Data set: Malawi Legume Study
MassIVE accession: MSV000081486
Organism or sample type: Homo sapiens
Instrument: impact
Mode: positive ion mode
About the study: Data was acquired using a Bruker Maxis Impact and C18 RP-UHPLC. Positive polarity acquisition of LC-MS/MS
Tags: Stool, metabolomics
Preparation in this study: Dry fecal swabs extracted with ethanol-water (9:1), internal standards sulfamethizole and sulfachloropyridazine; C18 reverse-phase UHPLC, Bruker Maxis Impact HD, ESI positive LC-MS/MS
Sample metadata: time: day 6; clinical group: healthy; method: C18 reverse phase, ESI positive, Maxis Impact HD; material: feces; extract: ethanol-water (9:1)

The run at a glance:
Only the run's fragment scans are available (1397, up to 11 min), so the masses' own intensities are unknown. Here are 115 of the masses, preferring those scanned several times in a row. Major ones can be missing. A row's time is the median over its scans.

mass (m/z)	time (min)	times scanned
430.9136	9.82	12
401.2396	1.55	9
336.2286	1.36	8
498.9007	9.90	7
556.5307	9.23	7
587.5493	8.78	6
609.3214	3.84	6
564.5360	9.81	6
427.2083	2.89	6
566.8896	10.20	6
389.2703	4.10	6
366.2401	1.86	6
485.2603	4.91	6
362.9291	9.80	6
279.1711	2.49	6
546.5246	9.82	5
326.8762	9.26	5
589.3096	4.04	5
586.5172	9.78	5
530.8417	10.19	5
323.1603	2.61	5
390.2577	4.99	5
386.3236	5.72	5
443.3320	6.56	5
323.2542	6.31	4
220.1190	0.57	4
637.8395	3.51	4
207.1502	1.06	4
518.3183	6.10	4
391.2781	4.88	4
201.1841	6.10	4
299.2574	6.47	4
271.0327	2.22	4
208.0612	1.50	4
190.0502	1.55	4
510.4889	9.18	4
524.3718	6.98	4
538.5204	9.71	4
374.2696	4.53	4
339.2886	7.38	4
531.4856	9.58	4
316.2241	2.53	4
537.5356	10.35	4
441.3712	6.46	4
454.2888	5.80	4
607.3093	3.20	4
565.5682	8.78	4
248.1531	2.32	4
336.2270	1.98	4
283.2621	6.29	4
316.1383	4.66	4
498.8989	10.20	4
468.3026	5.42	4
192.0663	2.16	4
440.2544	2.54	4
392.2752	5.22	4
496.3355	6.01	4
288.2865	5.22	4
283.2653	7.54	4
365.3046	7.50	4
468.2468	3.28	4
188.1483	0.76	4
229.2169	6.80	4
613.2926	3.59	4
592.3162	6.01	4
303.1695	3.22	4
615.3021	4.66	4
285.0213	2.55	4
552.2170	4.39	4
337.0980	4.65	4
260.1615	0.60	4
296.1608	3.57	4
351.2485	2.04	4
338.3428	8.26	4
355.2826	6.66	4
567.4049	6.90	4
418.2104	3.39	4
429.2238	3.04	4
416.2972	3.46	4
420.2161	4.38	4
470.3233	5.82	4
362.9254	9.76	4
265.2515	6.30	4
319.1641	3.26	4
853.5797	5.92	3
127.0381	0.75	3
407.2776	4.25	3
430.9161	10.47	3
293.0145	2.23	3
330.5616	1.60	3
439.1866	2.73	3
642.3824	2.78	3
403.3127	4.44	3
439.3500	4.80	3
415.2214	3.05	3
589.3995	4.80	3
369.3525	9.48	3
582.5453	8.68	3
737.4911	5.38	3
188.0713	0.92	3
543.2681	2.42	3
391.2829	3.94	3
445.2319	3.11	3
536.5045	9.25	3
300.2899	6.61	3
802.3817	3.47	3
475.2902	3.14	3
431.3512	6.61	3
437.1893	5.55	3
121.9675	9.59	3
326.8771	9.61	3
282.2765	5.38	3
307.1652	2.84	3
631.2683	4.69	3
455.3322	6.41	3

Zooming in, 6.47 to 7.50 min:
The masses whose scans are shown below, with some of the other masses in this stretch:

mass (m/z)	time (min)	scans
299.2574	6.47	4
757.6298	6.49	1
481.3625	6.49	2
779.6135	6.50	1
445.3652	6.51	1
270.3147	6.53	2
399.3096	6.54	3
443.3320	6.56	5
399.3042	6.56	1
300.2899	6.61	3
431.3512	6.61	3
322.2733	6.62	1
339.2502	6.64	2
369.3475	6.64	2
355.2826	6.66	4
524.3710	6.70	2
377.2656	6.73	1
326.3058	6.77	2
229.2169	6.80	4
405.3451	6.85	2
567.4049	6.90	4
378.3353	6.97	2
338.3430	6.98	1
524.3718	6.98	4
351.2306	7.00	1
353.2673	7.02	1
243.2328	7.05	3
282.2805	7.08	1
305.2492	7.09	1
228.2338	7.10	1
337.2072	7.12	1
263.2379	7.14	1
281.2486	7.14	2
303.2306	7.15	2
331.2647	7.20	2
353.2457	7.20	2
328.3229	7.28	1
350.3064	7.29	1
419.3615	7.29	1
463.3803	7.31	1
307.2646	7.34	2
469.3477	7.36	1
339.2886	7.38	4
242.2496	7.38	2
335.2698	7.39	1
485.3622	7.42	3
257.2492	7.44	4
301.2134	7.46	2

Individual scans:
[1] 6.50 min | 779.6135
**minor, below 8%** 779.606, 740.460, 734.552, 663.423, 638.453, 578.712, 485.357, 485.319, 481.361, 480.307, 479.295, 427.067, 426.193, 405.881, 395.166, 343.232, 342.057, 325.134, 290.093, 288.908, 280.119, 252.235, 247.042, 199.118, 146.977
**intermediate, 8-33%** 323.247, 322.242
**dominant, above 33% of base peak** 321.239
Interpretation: Best ion formula, uncertain: C48H84NaO6+. Another ion of the same compound would help confirm this. (p = 0.89).
Peak formulas, by exact mass: 485.357: C29H50NaO4+ | 321.239: C18H34NaO3+

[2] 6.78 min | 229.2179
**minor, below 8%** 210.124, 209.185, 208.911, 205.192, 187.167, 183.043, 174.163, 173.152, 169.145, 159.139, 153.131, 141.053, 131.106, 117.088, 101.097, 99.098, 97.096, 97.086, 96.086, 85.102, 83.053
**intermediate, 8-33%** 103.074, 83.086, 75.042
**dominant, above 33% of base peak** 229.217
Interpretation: The ion is C14H29O2+. This scan alone may not settle the call.

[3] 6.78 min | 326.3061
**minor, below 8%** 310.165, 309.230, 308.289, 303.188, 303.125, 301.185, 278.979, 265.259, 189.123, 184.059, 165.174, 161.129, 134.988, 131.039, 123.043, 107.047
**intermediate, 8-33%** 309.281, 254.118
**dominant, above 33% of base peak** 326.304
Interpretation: The ion is C20H40NO2+.

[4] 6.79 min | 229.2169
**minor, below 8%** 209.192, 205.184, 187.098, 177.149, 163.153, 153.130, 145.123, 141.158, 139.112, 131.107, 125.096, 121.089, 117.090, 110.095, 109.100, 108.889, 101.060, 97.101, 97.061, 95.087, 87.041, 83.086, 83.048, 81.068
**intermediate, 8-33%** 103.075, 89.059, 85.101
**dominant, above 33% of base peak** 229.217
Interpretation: C14H29O2+; most likely C14H28O2 as [M+H]+. No structure assigned. (p = 0.95). Class: Fatty Acyls.
Peak formulas, by exact mass: 229.217: C14H29O2+ (precursor) | 145.123: C8H17O2+ loss of C6H12 | 131.107: C7H15O2+ loss of C7H14 | 125.096: C8H13O+ | 117.090: C6H13O2+ | 109.100: C8H13+ | 103.075: C5H11O2+ | 101.060: C5H9O2+ | 97.101: C7H13+ | 85.101: C6H13+ | 83.086: C6H11+ | 83.048: C5H7O+

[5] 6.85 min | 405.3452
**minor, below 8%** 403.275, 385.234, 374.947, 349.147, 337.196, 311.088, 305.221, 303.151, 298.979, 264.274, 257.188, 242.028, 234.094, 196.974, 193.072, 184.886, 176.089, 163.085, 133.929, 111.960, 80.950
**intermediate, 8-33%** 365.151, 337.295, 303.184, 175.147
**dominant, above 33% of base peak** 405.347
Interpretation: Best ion formula, uncertain: C23H46N2NaO2+. Another ion of the same compound would help confirm this.

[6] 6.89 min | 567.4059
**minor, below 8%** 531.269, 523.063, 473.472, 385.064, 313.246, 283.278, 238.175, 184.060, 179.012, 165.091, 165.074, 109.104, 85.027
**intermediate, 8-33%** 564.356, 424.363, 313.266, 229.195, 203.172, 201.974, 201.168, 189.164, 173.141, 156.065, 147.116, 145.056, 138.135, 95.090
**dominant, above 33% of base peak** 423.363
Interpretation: The ion is C36H55O5+. This scan alone may not settle the call. (p = 0.95).
Peak formulas, by exact mass: 423.363: C30H47O+ | 229.195: C17H25+ | 189.164: C14H21+ | 165.091: C10H13O2+
Possible structures (probability): Bevirimat, C=C(C)C1CCC2(C(=O)O)CCC3(C)C(CCC4C5(C)CCC(OC(=O)CC(C)(C)C(=O)O)C(C)(C)C5CCC43C)C12 as [M+H-H2O]+ 6% | CC(C)C(O)CCC(C)C1CCC2C3C(OC(=O)c4ccccc4)CC4CC5(CCC4(C)C3CCC12C)OCCO5 as [M+H]+ 5% | other 89%

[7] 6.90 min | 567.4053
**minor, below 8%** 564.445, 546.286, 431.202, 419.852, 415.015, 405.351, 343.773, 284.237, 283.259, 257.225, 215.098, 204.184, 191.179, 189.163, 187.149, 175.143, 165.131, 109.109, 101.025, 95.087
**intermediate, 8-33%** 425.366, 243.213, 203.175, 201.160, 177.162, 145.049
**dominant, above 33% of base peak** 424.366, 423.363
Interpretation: The ion is C36H55O5+. This scan alone may not settle the call. (p = 0.95).
Peak formulas, by exact mass: 423.363: C30H47O+ | 257.225: C19H29+ | 191.179: C14H23+ | 189.163: C14H21+ | 187.149: C14H19+ | 177.162: C13H21+ | 145.049: C6H9O4+ | 95.087: C7H11+
Possible structures (probability): Bevirimat, C=C(C)C1CCC2(C(=O)O)CCC3(C)C(CCC4C5(C)CCC(OC(=O)CC(C)(C)C(=O)O)C(C)(C)C5CCC43C)C12 as [M+H-H2O]+ 6% | CC(C)C(O)CCC(C)C1CCC2C3C(OC(=O)c4ccccc4)CC4CC5(CCC4(C)C3CCC12C)OCCO5 as [M+H]+ 4% | other 90%

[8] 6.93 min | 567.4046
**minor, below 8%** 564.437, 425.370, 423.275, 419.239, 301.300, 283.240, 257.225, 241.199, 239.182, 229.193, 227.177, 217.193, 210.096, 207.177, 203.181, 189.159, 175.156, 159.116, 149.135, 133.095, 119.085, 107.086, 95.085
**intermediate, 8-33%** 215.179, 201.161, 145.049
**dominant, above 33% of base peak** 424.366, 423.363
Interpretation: The ion is C36H55O5+. This scan alone may not settle the call. (p = 0.96).
Peak formulas, by exact mass: 423.363: C30H47O+ | 283.240: C21H31+ | 215.179: C16H23+ | 203.181: C15H23+ | 145.049: C6H9O4+ | 119.085: C9H11+ | 107.086: C8H11+
Possible structures (probability): Bevirimat, C=C(C)C1CCC2(C(=O)O)CCC3(C)C(CCC4C5(C)CCC(OC(=O)CC(C)(C)C(=O)O)C(C)(C)C5CCC43C)C12 as [M+H-H2O]+ 6% | CC(C)C(O)CCC(C)C1CCC2C3C(OC(=O)c4ccccc4)CC4CC5(CCC4(C)C3CCC12C)OCCO5 as [M+H]+ 5% | other 89%

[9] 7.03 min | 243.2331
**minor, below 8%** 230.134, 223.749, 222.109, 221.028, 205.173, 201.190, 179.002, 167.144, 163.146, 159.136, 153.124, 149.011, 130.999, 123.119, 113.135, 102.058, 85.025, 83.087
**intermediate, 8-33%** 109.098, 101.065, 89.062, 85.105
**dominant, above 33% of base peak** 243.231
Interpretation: The ion is C15H31O2+. This scan alone may not settle the call.

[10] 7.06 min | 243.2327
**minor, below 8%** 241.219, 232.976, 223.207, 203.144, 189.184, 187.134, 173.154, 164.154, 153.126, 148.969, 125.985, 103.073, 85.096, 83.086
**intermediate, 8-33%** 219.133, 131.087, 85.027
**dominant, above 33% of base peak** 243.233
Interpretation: C15H31O2+; most likely C15H30O2 as [M+H]+. No structure assigned.

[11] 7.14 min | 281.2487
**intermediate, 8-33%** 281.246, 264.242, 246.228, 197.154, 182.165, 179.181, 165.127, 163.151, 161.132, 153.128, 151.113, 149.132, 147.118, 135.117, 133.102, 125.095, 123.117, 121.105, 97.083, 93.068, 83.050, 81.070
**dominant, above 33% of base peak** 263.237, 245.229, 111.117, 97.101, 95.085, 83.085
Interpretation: C18H33O2+; most likely C18H32O2 as [M+H]+. No structure assigned. (p = 0.81). Class: Fatty Acyls.
Peak formulas, by exact mass: 281.246: C18H33O2+ (precursor) | 263.237: C18H31O+ loss of H2O | 197.154: C12H21O2+ loss of C6H12 | 179.181: C13H23+ | 165.127: C11H17O+ | 153.128: C10H17O+ | 151.113: C10H15O+ | 149.132: C11H17+ | 147.118: C11H15+ | 135.117: C10H15+ | 133.102: C10H13+ | 125.095: C8H13O+ | 123.117: C9H15+ | 111.117: C8H15+ | 97.101: C7H13+ | 95.085: C7H11+ | 83.085: C6H11+ | 83.050: C5H7O+ | 81.070: C6H9+

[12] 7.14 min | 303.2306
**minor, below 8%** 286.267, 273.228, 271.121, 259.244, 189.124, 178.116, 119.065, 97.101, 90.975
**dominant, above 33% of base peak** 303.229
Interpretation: Appears at about the same time as scan 11, and the two masses fit one molecule, C18H32O2, as [M+H]+ there and [M+Na]+ here. From this scan alone: Best ion formula, uncertain: C20H31O2+. This scan alone may not settle the call.

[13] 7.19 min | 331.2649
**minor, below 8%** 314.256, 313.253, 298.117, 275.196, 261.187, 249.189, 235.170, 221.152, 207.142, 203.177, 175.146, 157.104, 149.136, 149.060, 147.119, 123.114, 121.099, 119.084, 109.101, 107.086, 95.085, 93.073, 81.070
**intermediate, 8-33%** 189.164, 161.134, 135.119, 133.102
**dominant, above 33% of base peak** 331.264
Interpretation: The ion is C22H35O2+.

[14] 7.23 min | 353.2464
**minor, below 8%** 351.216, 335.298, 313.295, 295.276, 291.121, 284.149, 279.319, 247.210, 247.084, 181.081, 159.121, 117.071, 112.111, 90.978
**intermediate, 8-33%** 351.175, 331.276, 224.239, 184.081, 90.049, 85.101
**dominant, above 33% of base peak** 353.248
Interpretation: The ion is C22H34NaO2+. Another ion of the same compound would help confirm this.

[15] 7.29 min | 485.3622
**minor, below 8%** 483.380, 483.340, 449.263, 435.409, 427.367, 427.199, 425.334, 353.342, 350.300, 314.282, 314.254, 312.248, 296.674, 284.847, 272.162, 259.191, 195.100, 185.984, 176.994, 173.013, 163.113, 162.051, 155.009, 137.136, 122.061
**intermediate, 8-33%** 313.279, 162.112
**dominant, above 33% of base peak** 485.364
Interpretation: Best ion formula, uncertain: C31H49O4+. This scan alone may not settle the call.

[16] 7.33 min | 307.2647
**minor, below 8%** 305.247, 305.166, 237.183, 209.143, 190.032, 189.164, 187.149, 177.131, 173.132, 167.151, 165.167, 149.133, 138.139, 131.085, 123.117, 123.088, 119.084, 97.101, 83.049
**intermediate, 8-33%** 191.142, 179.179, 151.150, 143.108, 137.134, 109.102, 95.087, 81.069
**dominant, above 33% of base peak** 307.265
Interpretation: Likely the lipid FA 20:3 (C20H34O2, [M+H]+). (p = 0.81).
Peak formulas, by exact mass: 307.265: C20H35O2+ (precursor) | 237.183: C15H25O2+ loss of C5H10 | 191.142: C13H19O+ | 189.164: C14H21+ | 179.179: C13H23+ | 149.133: C11H17+ | 137.134: C10H17+ | 131.085: C10H11+ | 123.117: C9H15+ | 109.102: C8H13+ | 97.101: C7H13+ | 95.087: C7H11+ | 83.049: C5H7O+ | 81.069: C6H9+

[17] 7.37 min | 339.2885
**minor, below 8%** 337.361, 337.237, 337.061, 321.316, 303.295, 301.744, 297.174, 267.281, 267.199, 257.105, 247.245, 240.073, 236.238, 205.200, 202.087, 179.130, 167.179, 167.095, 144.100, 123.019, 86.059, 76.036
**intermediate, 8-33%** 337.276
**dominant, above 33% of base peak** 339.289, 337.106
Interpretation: Best ion formula, uncertain: C21H39O3+. This scan alone may not settle the call.

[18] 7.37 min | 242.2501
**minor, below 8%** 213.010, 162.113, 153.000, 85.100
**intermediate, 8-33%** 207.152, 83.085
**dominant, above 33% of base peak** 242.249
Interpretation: Best ion formula, uncertain: C15H32NO+. This scan alone may not settle the call.

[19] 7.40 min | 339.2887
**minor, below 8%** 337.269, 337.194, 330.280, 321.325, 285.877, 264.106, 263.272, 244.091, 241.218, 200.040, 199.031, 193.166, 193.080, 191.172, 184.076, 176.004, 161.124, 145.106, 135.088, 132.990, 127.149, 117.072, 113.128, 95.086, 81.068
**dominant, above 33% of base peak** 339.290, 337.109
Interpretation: Best ion formula, uncertain: C21H39O3+. This scan alone may not settle the call.

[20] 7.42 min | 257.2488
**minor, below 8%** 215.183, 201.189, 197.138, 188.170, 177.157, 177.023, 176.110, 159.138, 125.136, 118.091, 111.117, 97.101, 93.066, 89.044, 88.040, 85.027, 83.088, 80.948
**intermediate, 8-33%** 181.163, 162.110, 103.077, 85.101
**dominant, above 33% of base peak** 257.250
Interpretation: Fragments with one fitting formula: 111.117 C8H15+, 97.101 C7H13+, 85.101 C6H13+.

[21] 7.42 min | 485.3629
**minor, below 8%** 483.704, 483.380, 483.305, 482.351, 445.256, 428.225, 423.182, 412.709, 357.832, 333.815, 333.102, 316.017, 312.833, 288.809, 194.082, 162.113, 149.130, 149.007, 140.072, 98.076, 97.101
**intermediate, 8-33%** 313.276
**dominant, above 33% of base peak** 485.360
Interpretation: Best ion formula, uncertain: C31H49O4+. This scan alone may not settle the call.

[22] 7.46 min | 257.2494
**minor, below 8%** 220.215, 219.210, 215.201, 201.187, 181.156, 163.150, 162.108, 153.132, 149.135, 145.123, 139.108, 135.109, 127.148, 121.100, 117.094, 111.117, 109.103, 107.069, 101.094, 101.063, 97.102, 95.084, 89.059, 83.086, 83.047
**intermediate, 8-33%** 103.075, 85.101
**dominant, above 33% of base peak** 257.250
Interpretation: Likely the lipid FA 16:0 (C16H32O2, [M+H]+). (p = 0.81).
Peak formulas, by exact mass: 257.250: C16H33O2+ (precursor) | 215.201: C13H27O2+ loss of C3H6 | 145.123: C8H17O2+ | 127.148: C9H19+ | 111.117: C8H15+ | 103.075: C5H11O2+ | 97.102: C7H13+ | 85.101: C6H13+ | 83.086: C6H11+

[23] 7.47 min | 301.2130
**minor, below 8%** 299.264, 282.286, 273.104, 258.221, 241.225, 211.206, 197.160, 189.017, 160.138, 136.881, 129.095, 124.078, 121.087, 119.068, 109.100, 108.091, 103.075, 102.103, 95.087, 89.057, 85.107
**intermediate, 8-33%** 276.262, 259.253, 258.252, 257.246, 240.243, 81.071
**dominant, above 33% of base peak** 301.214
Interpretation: Appears at about the same time as scan 22, and the two masses fit one molecule, C16H32O2, as [M+H]+ there and [M+2Na-H]+ here. Without that clue: Best ion formula, uncertain: C18H30NaO2+. Another ion of the same compound would help confirm this.

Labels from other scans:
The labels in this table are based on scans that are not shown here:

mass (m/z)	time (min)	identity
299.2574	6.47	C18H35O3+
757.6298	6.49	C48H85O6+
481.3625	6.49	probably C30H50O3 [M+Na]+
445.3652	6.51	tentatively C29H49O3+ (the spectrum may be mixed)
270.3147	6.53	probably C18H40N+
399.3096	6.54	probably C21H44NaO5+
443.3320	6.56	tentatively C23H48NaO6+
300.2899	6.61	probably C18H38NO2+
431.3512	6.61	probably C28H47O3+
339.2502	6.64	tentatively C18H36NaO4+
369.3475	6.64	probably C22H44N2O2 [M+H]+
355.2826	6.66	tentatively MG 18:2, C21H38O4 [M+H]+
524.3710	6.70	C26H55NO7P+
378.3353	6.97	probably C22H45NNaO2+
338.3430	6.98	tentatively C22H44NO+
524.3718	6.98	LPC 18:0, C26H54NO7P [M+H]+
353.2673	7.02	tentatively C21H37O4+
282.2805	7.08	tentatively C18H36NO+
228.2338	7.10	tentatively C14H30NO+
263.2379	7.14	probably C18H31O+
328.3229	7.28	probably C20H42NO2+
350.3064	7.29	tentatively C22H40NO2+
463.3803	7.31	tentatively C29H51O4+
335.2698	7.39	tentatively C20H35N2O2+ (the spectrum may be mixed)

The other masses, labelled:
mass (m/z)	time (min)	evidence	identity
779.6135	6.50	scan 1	tentatively C48H84NaO6+
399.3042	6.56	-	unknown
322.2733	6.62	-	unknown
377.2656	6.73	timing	probably [M+Na]+ of the molecule that gives 355.2826 (tentatively MG 18:2)
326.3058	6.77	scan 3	probably C20H40NO2+
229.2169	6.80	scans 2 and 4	probably C14H28O2 [M+H]+
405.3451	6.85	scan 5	tentatively C23H46N2NaO2+
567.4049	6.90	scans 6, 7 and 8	probably C36H55O5+
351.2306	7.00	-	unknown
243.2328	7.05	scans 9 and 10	probably C15H30O2 [M+H]+
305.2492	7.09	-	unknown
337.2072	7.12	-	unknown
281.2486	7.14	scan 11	probably C18H32O2 [M+H]+
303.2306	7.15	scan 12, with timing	tentatively C20H31O2+, though it may just be [M+Na]+ of the molecule that gives 281.2486 (C18H32O2)
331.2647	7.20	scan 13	probably C22H35O2+
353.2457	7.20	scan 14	probably C22H34NaO2+
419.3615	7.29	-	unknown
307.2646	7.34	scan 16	likely FA 20:3, C20H34O2 [M+H]+
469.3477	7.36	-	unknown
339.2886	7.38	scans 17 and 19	tentatively C21H39O3+
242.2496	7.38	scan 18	tentatively C15H32NO+
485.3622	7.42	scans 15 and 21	tentatively C31H49O4+
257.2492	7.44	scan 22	likely FA 16:0, C16H32O2 [M+H]+
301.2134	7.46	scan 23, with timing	tentatively C18H30NaO2+, though it may just be [M+2Na-H]+ of the molecule that gives 257.2492 (likely FA 16:0)

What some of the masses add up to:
- At 6.66 min, 2 masses probably come from one molecule, tentatively MG 18:2 (C21H38O4): 355.2826 [M+H]+ and 377.2656 [M+Na]+.